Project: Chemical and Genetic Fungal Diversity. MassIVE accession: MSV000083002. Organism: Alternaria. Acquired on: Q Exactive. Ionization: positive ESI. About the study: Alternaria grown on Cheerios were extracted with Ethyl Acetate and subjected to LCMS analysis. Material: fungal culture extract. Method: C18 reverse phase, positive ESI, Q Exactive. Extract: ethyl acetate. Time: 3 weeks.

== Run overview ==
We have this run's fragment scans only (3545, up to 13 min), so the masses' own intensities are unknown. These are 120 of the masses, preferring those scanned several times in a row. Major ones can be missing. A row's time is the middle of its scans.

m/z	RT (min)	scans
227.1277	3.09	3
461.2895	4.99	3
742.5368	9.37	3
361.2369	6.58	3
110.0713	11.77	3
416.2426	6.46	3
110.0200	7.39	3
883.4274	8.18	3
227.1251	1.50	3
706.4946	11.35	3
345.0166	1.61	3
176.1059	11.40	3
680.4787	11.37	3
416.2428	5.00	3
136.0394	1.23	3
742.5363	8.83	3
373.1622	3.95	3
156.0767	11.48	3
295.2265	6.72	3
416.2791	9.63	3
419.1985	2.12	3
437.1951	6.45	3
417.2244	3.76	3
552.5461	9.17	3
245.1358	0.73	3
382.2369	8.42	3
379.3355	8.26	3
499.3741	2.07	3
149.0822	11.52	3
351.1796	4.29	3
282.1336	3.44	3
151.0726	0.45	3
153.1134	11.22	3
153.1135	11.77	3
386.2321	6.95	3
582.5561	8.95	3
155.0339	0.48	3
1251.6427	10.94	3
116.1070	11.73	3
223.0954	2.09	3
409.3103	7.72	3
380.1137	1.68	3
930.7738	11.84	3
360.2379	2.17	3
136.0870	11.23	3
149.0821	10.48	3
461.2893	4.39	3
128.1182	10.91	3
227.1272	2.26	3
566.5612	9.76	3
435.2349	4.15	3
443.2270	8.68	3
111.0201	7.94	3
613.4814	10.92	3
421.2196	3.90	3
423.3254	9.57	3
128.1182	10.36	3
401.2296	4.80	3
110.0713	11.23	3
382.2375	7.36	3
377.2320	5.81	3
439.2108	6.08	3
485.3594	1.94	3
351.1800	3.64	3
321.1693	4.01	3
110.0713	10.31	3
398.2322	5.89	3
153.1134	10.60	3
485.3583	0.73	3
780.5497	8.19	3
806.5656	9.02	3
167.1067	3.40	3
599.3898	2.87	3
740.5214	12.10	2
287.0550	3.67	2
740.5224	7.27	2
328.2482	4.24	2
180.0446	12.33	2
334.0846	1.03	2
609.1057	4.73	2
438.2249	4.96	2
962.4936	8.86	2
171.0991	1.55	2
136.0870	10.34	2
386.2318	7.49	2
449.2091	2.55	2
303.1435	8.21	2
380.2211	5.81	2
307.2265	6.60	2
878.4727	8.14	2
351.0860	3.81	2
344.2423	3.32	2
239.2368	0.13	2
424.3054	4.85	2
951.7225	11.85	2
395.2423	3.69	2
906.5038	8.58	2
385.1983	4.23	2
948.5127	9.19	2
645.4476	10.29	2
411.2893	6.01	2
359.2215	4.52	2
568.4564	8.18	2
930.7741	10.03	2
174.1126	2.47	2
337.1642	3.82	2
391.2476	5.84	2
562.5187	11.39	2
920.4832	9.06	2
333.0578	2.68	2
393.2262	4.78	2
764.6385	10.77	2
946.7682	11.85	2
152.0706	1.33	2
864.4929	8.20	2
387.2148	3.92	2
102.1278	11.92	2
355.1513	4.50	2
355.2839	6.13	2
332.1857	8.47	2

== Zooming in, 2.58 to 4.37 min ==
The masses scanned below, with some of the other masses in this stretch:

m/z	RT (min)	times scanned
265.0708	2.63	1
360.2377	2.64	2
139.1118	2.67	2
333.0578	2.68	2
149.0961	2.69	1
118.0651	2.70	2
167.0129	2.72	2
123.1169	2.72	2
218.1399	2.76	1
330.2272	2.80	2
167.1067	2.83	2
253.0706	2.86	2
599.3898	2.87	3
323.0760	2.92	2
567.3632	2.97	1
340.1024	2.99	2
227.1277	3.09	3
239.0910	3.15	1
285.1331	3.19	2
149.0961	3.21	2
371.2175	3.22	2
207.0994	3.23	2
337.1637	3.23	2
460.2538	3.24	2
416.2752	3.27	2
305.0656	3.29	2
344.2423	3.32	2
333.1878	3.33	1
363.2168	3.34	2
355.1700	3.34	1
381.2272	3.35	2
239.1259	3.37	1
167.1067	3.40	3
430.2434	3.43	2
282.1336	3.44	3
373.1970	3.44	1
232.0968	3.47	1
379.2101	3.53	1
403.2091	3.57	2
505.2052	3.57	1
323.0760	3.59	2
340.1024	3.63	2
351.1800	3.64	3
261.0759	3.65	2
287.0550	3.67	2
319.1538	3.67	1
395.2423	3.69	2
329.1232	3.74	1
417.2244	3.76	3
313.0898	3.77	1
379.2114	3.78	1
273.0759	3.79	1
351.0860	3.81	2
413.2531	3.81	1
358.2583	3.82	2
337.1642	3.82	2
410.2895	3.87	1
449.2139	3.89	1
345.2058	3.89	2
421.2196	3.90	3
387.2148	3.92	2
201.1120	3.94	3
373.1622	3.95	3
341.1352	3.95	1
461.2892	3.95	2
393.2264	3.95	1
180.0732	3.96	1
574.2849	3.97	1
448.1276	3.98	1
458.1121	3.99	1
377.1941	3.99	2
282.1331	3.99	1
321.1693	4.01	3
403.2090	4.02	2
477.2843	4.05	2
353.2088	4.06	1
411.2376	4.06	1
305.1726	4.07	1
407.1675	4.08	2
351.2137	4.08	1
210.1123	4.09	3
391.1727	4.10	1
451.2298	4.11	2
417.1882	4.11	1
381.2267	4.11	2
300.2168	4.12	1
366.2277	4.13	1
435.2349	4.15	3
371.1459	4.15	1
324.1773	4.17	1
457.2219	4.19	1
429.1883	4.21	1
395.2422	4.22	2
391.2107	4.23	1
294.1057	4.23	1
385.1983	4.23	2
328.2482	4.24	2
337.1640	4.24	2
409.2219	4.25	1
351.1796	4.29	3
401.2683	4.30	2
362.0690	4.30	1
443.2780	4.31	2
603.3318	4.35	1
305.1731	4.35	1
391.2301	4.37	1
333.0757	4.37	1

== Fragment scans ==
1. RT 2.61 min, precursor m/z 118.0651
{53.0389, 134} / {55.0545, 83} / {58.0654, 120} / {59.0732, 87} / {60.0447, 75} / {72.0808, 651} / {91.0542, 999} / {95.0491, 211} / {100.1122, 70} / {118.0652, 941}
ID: Best ion formula, uncertain: C8H8N+. Estimated probability 0.75.
Peak formulas, by exact mass:
118.0652 precursor
91.0542 C7H7+
53.0389 C4H5+

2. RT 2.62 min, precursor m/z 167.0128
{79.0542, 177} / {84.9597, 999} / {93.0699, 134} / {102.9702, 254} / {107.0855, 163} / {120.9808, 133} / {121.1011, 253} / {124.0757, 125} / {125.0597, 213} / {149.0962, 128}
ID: Reads as calcium adduct ion (CaC5H7N2O2+). A better scan would help confirm this. Estimated probability 0.87.

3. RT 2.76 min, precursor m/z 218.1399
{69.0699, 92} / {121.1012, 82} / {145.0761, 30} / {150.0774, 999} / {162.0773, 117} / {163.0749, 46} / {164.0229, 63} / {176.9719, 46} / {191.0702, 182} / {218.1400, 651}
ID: C11H16N5+; most likely C11H15N5 as [M+H]+. No structure assigned. Estimated probability 0.92.
Chance of each structure for C11H15N5 [M+H]+:
9-methyl-N-(3-methylbut-2-enyl)purin-6-amine, CC(C)=CCNc1ncnc2c1ncn2C (0.18)
N-methyl-N-(3-methylbut-2-enyl)-7H-purin-6-amine, CC(C)=CCN(C)c1ncnc2nc[nH]c12 (0.10)
CC(C)=CCNc1ncnc2c1cnn2C (0.07)
7-methyl-N-(3-methylbut-2-enyl)purin-6-amine, CC(C)=CCNc1ncnc2ncn(C)c12 (0.06)
something else (0.59)
Peak formulas, by exact mass:
218.1400 precursor
162.0773 C7H8N5+
150.0774 C6H8N5+
69.0699 C5H9+

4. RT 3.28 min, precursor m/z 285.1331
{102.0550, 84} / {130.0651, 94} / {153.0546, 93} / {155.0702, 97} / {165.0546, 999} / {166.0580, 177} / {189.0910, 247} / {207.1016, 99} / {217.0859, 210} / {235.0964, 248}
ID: C14H21O6+; most likely C14H20O6 as [M+H]+. No structure assigned. Estimated probability 0.96.
Peak formulas, by exact mass:
235.0964 C13H15O4+
217.0859 C13H13O3+
207.1016 C12H15O3+
189.0910 C12H13O2+
165.0546 C9H9O3+
155.0702 C8H11O3+
153.0546 C8H9O3+

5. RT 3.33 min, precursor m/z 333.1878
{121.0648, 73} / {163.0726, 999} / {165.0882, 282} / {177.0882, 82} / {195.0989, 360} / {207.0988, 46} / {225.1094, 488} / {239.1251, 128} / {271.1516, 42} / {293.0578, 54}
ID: C12H25N6O5+; most likely C12H24N6O5 as [M+H]+. No structure assigned. Estimated probability 0.97.
Chance of each structure for C12H24N6O5 [M+H]+:
COCN(COC)c1nc(NCO)nc(N(COC)COC)n1 (0.47)
COCNc1nc(N(CO)COC)nc(N(COC)COC)n1 (0.30)
something else (0.23)
Peak formulas, by exact mass:
271.1516 C10H19N6O3+
239.1251 C9H15N6O2+
177.0882 C7H9N6+
165.0882 C6H9N6+
163.0726 C6H7N6+
121.0648 C8H9O+

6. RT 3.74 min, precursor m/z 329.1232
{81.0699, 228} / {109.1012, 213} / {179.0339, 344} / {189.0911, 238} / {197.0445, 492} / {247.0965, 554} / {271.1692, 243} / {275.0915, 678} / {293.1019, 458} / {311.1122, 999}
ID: C15H21O8+; most likely C15H20O8 as [M+H]+. No structure assigned. Estimated probability 0.94.
Peak formulas, by exact mass:
311.1122 C15H19O7+
293.1019 C15H17O6+
275.0915 C15H15O5+
247.0965 C14H15O4+
197.0445 C9H9O5+
189.0911 C12H13O2+
179.0339 C9H7O4+
109.1012 C8H13+
81.0699 C6H9+

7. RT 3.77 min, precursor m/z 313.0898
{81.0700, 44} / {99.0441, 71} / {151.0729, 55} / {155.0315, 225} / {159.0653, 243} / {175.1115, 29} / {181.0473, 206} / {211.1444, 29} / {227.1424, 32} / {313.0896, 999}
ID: C12H18NaO8+; most likely C12H18O8 as [M+Na]+. No structure assigned. Estimated probability 0.97.
Peak formulas, by exact mass:
313.0896 precursor
181.0473 C7H10NaO4+
159.0653 C7H11O4+
155.0315 C5H8NaO4+
151.0729 C7H12NaO2+
99.0441 C5H7O2+
81.0700 C6H9+

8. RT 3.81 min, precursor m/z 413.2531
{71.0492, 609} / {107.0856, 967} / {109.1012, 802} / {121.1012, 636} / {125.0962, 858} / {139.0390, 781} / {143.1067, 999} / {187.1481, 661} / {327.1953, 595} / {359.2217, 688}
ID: Ion formula C22H37O7+; adduct and structure open. Estimated probability 0.98. Class: Prenol lipids.
Peak formulas, by exact mass:
359.2217 C22H31O4+
327.1953 C21H27O3+
187.1481 C14H19+
143.1067 C8H15O2+
139.0390 C7H7O3+
125.0962 C8H13O+
109.1012 C8H13+
107.0856 C8H11+
71.0492 C4H7O+

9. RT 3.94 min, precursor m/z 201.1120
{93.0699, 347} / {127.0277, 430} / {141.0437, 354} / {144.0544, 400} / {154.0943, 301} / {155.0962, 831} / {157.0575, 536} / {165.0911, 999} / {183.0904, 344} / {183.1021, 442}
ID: C10H17O4+; most likely C10H16O4 as [M+H]+. No structure assigned.

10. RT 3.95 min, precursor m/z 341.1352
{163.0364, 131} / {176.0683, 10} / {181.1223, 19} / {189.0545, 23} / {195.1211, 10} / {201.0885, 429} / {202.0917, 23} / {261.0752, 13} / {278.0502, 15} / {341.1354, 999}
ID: No confident formula. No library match.

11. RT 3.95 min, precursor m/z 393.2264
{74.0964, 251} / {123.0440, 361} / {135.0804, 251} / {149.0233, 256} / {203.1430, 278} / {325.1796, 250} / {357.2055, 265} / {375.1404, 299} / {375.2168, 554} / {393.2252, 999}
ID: C22H33O6+; most likely C22H32O6 as [M+H]+. No structure assigned. Estimated probability 0.85.
Peak formulas, by exact mass:
393.2252 precursor
375.2168 C22H31O5+
357.2055 C22H29O4+
325.1796 C21H25O3+
203.1430 C14H19O+
149.0233 C8H5O3+
135.0804 C9H11O+
123.0440 C7H7O2+

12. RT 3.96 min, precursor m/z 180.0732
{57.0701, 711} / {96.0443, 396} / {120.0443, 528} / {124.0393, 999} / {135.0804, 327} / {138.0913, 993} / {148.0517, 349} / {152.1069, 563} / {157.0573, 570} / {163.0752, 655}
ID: By mass alone: 96.0443 C5H6NO+, 57.0701 C4H9+. No confident formula. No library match.

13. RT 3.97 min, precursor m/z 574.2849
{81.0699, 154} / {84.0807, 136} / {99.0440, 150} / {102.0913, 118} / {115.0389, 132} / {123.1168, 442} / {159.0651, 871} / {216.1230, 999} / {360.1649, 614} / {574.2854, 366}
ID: Best ion formula, uncertain: C27H44NO12+. Estimated probability 0.78.
Peak formulas, by exact mass:
574.2854 precursor
360.1649 C16H26NO8+
216.1230 C10H18NO4+
159.0651 C7H11O4+
123.1168 C9H15+
115.0389 C5H7O3+
102.0913 C5H12NO+
99.0440 C5H7O2+
84.0807 C5H10N+
81.0699 C6H9+

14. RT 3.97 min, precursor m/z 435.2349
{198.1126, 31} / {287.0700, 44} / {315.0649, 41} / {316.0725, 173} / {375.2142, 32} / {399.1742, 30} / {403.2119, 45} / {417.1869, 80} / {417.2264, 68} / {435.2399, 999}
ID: Mass differences fit C2H4O2 to 375.2142. No confident formula. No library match.

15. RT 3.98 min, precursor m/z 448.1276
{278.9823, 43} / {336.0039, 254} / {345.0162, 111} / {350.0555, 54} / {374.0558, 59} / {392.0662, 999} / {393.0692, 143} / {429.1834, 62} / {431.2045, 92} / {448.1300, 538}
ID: Likely metal adduct ion. Estimated probability 0.50.

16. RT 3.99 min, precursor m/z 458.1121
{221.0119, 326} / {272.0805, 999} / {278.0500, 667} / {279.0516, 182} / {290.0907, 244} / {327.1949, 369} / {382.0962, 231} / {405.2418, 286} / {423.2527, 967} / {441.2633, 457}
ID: Mass differences fit C6H12O6 to 278.0500. No confident formula. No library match.

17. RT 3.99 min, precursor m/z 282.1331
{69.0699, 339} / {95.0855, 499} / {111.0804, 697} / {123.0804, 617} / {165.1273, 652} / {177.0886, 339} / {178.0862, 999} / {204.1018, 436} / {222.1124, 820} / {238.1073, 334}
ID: C14H20NO5+; most likely C14H19NO5 as [M+H]+. No structure assigned. Estimated probability 0.75.
Peak formulas, by exact mass:
238.1073 C12H16NO4+
222.1124 C12H16NO3+
204.1018 C12H14NO2+
178.0862 C10H12NO2+
165.1273 C11H17O+
123.0804 C8H11O+
111.0804 C7H11O+
95.0855 C7H11+
69.0699 C5H9+

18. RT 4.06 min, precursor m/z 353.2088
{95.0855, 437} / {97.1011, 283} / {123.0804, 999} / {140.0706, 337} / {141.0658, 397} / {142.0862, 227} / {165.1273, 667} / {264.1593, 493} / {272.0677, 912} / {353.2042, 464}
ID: Ion formula C21H30NaO3+; adduct and structure open. Another ion of the same compound would help confirm this.

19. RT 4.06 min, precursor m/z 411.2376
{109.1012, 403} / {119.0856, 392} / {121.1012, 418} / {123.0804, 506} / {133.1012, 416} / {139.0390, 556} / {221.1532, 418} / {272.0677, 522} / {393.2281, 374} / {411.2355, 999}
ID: C22H35O7+; most likely C22H34O7 as [M+H]+. No structure assigned. Estimated probability 0.85.
Peak formulas, by exact mass:
411.2355 precursor
393.2281 C22H33O6+
221.1532 C14H21O2+
139.0390 C7H7O3+
133.1012 C10H13+
123.0804 C8H11O+
119.0856 C9H11+
109.1012 C8H13+

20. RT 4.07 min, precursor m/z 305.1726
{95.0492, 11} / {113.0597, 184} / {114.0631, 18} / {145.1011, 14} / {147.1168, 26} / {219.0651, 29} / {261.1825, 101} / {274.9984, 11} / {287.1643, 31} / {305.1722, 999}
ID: Best ion formula, uncertain: C16H26NaO4+. Estimated probability 0.68.
Peak formulas, by exact mass:
305.1722 precursor
261.1825 C15H26NaO2+
147.1168 C11H15+
145.1011 C11H13+
113.0597 C6H9O2+
95.0492 C6H7O+

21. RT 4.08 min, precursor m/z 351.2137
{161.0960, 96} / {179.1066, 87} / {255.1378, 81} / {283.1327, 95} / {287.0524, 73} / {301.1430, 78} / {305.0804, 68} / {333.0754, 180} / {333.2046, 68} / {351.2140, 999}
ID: C18H32NaO5+; most likely C18H32O5 as [M+Na]+. No structure assigned.

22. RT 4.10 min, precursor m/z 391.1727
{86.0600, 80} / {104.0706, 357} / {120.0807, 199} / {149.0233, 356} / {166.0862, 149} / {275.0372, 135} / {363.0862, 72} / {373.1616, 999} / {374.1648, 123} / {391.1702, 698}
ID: Mass differences fit H2O to 373.1616. By mass alone: 166.0862 C9H12NO2+, 120.0807 C8H10N+, 104.0706 C4H10NO2+, 86.0600 C4H8NO+. No confident formula. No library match.

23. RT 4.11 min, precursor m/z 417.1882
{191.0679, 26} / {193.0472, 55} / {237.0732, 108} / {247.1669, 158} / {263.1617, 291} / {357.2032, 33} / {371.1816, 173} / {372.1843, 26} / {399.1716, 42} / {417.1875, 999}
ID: C21H30NaO7+; most likely C21H30O7 as [M+Na]+. No structure assigned. Estimated probability 0.87.
Peak formulas, by exact mass:
417.1875 precursor
263.1617 C14H24NaO3+
247.1669 C14H24NaO2+
237.0732 C10H14NaO5+
193.0472 C8H10NaO4+
191.0679 C9H12NaO3+

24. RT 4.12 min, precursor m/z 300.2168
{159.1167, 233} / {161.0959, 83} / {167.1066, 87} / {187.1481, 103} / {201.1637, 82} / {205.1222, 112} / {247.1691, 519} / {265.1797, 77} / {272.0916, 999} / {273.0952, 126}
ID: Best ion formula, uncertain: C16H30NO4+. Some main peaks are unassigned, so the spectrum may be mixed.

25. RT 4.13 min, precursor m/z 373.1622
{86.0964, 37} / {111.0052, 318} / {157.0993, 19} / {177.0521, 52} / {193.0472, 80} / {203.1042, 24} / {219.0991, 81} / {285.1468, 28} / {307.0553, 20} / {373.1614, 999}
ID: By mass alone: 86.0964 C5H12N+. No confident formula. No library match.

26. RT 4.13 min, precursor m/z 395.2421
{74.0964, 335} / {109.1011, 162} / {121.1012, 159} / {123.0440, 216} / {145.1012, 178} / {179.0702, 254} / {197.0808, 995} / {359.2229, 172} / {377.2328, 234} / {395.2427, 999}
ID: Best ion formula, uncertain: C22H35O6+. Estimated probability 0.61.
Peak formulas, by exact mass:
395.2427 precursor
377.2328 C22H33O5+
197.0808 C10H13O4+
179.0702 C10H11O3+
145.1012 C11H13+
123.0440 C7H7O2+
109.1011 C8H13+

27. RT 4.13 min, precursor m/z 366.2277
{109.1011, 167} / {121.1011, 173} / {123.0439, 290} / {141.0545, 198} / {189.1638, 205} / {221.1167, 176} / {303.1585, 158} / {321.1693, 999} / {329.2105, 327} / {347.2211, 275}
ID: C20H32NO5+; most likely C20H28O5 as [M+NH4]+. No structure assigned. Estimated probability 0.77.
Peak formulas, by exact mass:
321.1693 C18H25O5+
303.1585 C18H23O4+
221.1167 C13H17O3+
189.1638 C14H21+
141.0545 C7H9O3+
123.0439 C7H7O2+
109.1011 C8H13+

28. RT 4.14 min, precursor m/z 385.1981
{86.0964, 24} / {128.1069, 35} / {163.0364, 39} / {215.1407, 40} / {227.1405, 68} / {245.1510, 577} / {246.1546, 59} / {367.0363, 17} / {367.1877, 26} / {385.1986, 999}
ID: C21H30NaO5+; most likely C21H30O5 as [M+Na]+. No structure assigned. Estimated probability 0.82.
Chance of each structure for C21H30O5 [M+Na]+:
Talarolutin A, CC1CC(=O)C2=C(O1)OC1(C)CCC3C(C)(C)C(O)CC(=O)C3(C)C1C2 (0.09)
CC1CC(=O)C2=C(O1)OC1(C)CCC3(O)C(C)(C)CCC(=O)C3(C)C1C2 (0.06)
something else (0.85)
Peak formulas, by exact mass:
385.1986 precursor
367.1877 C21H28NaO4+
245.1510 C14H22NaO2+
227.1405 C14H20NaO+
215.1407 C13H20NaO+
163.0364 C7H8NaO3+

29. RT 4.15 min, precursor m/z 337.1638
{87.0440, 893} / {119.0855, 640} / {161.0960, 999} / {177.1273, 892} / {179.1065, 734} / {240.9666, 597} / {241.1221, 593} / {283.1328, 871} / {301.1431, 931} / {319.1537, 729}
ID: C18H25O6+; most likely C18H24O6 as [M+H]+. No structure assigned. Estimated probability 0.73.
Chance of each structure for C18H24O6 [M+H]+:
Dihydrotetrodecamycin, CC1OC(=O)C2=C1OC1C(O)C3(O)CCCCC3C(C)(C2=O)C1C (0.05)
CC(CCC(=O)O)C1=CCC2(C)OC3=C(CC12)C(=O)C(O)CC3O (in silico) (0.03)
something else (0.92)
Peak formulas, by exact mass:
319.1537 C18H23O5+
301.1431 C18H21O4+
283.1328 C18H19O3+
241.1221 C16H17O2+
179.1065 C11H15O2+
177.1273 C12H17O+
161.0960 C11H13O+
119.0855 C9H11+
87.0440 C4H7O2+

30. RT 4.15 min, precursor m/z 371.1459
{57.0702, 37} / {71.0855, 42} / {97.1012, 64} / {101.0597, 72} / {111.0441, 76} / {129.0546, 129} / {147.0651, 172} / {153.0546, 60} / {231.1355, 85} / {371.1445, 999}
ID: By mass alone: 153.0546 C8H9O3+, 147.0651 C6H11O4+, 129.0546 C6H9O3+, 111.0441 C6H7O2+, 101.0597 C5H9O2+, 97.1012 C7H13+, 71.0855 C5H11+, 57.0702 C4H9+. No confident formula. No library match.

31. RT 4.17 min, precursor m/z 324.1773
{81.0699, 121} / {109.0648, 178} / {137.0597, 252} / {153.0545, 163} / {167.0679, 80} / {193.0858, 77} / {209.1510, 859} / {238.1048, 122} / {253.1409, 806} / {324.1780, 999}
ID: C15H27NNaO5+; most likely C15H27NO5 as [M+Na]+. No structure assigned. A better scan would help confirm this. Estimated probability 0.77.
Peak formulas, by exact mass:
324.1780 precursor
253.1409 C12H22NaO4+
238.1048 C10H17NNaO4+
209.1510 C11H22NaO2+
167.0679 C7H12NaO3+
153.0545 C8H9O3+
137.0597 C8H9O2+
109.0648 C7H9O+
81.0699 C6H9+

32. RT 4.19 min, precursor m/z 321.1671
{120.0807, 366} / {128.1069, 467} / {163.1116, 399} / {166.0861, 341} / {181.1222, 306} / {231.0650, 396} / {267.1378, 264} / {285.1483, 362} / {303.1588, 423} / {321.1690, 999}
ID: By mass alone: 163.1116 C11H15O+, 128.1069 C7H14NO+, 120.0807 C8H10N+. No confident formula. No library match.

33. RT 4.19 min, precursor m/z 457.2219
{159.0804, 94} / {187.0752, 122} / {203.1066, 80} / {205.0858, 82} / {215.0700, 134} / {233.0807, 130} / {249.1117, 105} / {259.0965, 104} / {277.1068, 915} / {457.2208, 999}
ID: Ion formula C26H33O7+; adduct and structure open. A better scan would help confirm this. Estimated probability 0.97.
Peak formulas, by exact mass:
457.2208 precursor
277.1068 C15H17O5+
259.0965 C15H15O4+
249.1117 C14H17O4+
233.0807 C13H13O4+
215.0700 C13H11O3+
205.0858 C12H13O3+
203.1066 C13H15O2+
187.0752 C12H11O2+
159.0804 C11H11O+

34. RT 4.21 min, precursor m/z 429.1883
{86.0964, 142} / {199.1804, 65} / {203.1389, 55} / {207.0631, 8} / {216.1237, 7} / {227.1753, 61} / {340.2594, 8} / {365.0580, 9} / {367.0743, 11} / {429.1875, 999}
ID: By mass alone: 86.0964 C5H12N+. No confident formula. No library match.

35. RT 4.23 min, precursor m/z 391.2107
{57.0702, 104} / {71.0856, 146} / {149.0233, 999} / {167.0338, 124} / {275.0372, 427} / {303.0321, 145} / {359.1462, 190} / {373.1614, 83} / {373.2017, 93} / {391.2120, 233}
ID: C22H31O6+; most likely C22H30O6 as [M+H]+. No structure assigned. Estimated probability 0.79.
Peak formulas, by exact mass:
391.2120 precursor
373.2017 C22H29O5+
167.0338 C8H7O4+
149.0233 C8H5O3+
71.0856 C5H11+
57.0702 C4H9+

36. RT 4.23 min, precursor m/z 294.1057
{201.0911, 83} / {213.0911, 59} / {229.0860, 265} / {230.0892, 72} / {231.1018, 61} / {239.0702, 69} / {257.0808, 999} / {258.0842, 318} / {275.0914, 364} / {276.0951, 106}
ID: C15H17O6+; most likely C15H16O6 as [M+H]+. No structure assigned. What was isolated is the M+1 isotope of that ion. Estimated probability 0.71.

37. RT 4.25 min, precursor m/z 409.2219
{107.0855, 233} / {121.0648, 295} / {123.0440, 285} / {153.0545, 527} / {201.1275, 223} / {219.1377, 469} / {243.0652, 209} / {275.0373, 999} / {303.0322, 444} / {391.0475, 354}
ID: C22H33O7+; most likely C22H32O7 as [M+H]+. No structure assigned. Estimated probability 0.78.
Peak formulas, by exact mass:
219.1377 C14H19O2+
201.1275 C14H17O+
153.0545 C8H9O3+
123.0440 C7H7O2+
121.0648 C8H9O+
107.0855 C8H11+

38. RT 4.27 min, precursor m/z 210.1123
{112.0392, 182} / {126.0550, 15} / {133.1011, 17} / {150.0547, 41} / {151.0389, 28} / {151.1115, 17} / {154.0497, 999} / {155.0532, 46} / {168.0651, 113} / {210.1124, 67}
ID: C11H16NO3+; most likely C11H15NO3 as [M+H]+. No structure assigned. Estimated probability 0.88.
Peak formulas, by exact mass:
210.1124 precursor
168.0651 C8H10NO3+
154.0497 C7H8NO3+
150.0547 C8H8NO2+
112.0392 C5H6NO2+

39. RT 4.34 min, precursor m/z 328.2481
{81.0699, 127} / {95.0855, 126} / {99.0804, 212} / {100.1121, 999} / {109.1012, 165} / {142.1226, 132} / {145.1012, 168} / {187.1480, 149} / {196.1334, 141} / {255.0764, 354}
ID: Best ion formula, uncertain: C18H34NO4+. Estimated probability 0.78.
Peak formulas, by exact mass:
196.1334 C11H18NO2+
145.1012 C11H13+
109.1012 C8H13+
99.0804 C6H11O+
95.0855 C7H11+
81.0699 C6H9+

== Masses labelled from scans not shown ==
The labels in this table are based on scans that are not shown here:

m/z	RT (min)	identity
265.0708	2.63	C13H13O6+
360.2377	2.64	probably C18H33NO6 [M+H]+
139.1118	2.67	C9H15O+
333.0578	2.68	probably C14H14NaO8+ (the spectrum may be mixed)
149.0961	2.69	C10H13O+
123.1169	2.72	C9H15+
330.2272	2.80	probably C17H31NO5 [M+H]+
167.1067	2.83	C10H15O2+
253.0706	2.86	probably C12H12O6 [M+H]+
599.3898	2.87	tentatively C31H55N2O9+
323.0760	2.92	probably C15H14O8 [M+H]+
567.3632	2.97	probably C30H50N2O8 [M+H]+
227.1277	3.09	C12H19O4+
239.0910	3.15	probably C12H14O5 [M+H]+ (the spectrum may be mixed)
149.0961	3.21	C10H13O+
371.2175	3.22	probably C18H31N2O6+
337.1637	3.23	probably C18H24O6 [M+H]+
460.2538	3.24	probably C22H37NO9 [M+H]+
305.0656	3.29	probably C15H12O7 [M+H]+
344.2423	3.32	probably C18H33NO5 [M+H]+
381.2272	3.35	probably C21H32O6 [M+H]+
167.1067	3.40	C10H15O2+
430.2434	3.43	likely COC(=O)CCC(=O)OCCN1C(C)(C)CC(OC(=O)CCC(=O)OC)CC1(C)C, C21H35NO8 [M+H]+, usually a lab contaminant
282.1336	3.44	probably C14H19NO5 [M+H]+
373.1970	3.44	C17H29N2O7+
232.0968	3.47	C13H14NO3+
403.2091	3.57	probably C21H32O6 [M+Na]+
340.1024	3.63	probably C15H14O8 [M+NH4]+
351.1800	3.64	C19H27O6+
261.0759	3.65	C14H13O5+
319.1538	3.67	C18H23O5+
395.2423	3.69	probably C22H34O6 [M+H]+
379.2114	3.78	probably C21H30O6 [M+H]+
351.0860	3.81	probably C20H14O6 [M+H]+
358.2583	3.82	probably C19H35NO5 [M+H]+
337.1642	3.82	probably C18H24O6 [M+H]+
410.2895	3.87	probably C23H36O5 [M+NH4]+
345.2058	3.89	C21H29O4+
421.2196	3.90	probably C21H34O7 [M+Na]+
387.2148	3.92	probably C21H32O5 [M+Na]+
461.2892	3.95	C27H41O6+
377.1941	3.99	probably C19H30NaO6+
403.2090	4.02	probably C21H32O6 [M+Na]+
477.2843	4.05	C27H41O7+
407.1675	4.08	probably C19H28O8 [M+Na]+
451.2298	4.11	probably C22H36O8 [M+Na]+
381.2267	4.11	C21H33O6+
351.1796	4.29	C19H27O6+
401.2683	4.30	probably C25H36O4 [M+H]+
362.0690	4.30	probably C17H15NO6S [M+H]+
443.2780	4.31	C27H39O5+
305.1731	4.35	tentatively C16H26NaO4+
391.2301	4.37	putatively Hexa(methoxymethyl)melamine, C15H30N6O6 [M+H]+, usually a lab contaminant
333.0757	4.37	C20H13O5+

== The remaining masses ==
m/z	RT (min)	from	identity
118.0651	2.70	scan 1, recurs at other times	tentatively C8H8N+ (perhaps background, or a peak's tail)
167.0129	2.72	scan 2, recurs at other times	probably a calcium adduct ion (perhaps background, or a peak's tail)
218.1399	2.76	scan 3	probably C11H15N5 [M+H]+
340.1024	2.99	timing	probably [M+NH4]+ of the molecule that gives 323.0760 (C15H14O8)
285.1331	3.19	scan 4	probably C14H20O6 [M+H]+
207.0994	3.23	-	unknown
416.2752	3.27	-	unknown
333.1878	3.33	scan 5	probably C12H24N6O5 [M+H]+
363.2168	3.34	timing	probably [M+H-H2O]+ of the molecule that gives 381.2272 (C21H32O6)
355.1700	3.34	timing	probably [M+Na]+ of the molecule that gives 333.1878 (C12H24N6O5)
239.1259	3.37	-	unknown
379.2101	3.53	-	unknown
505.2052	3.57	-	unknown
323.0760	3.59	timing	probably [M+H]+ of the molecule that gives 340.1024 (C15H14O8)
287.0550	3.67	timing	probably [M+H-2H2O]+ of the molecule that gives 340.1024 (C15H14O8)
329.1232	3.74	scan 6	probably C15H20O8 [M+H]+
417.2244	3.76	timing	probably [M+Na]+ of the molecule that gives 395.2423 (C22H34O6)
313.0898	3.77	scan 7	probably C12H18O8 [M+Na]+
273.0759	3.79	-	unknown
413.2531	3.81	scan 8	C22H37O7+
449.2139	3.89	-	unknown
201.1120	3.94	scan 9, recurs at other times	probably C10H16O4 [M+H]+ (perhaps background, or a peak's tail)
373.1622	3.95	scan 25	unknown
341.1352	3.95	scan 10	unknown
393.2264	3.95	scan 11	probably C22H32O6 [M+H]+
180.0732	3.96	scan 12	unknown
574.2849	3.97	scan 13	tentatively C27H44NO12+
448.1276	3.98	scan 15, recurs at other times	probably a metal adduct ion (perhaps background, or a peak's tail)
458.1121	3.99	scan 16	unknown
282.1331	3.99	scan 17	probably C14H19NO5 [M+H]+
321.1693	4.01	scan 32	unknown
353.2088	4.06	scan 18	probably C21H30NaO3+
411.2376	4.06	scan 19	probably C22H34O7 [M+H]+
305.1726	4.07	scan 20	tentatively C16H26NaO4+
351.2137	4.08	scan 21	probably C18H32O5 [M+Na]+
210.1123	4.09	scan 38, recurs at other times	probably C11H15NO3 [M+H]+ (perhaps background, or a peak's tail)
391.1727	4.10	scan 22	unknown
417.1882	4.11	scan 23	probably C21H30O7 [M+Na]+
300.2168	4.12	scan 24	tentatively C16H30NO4+ (the spectrum may be mixed)
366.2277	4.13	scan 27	probably C20H28O5 [M+NH4]+
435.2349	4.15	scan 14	unknown
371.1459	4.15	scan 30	unknown
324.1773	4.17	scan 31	probably C15H27NO5 [M+Na]+
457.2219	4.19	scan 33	probably C26H33O7+
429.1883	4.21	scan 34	unknown
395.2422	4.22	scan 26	tentatively C22H35O6+
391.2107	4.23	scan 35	probably C22H30O6 [M+H]+
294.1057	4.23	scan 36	perhaps an isotope peak of C15H17O6+
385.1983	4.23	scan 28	probably C21H30O5 [M+Na]+
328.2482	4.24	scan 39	tentatively C18H34NO4+
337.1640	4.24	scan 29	probably C18H24O6 [M+H]+
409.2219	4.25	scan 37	probably C22H32O7 [M+H]+
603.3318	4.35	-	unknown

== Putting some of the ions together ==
- At 2.92 min, 2 masses probably come from one molecule, C15H14O8: 323.0760 [M+H]+ and 340.1024 [M+NH4]+.
- At 3.33 min, 2 masses probably come from one molecule, C12H24N6O5: 333.1878 [M+H]+ and 355.1700 [M+Na]+.
- At 3.35 min, 2 masses probably come from one molecule, C21H32O6: 381.2272 [M+H]+ and 363.2168 [M+H-H2O]+.
- At 3.63 min, 3 masses probably come from one molecule, C15H14O8: 340.1024 [M+NH4]+, 323.0760 [M+H]+ and 287.0550 [M+H-2H2O]+.
- At 3.69 min, 2 masses probably come from one molecule, C22H34O6: 395.2423 [M+H]+ and 417.2244 [M+Na]+.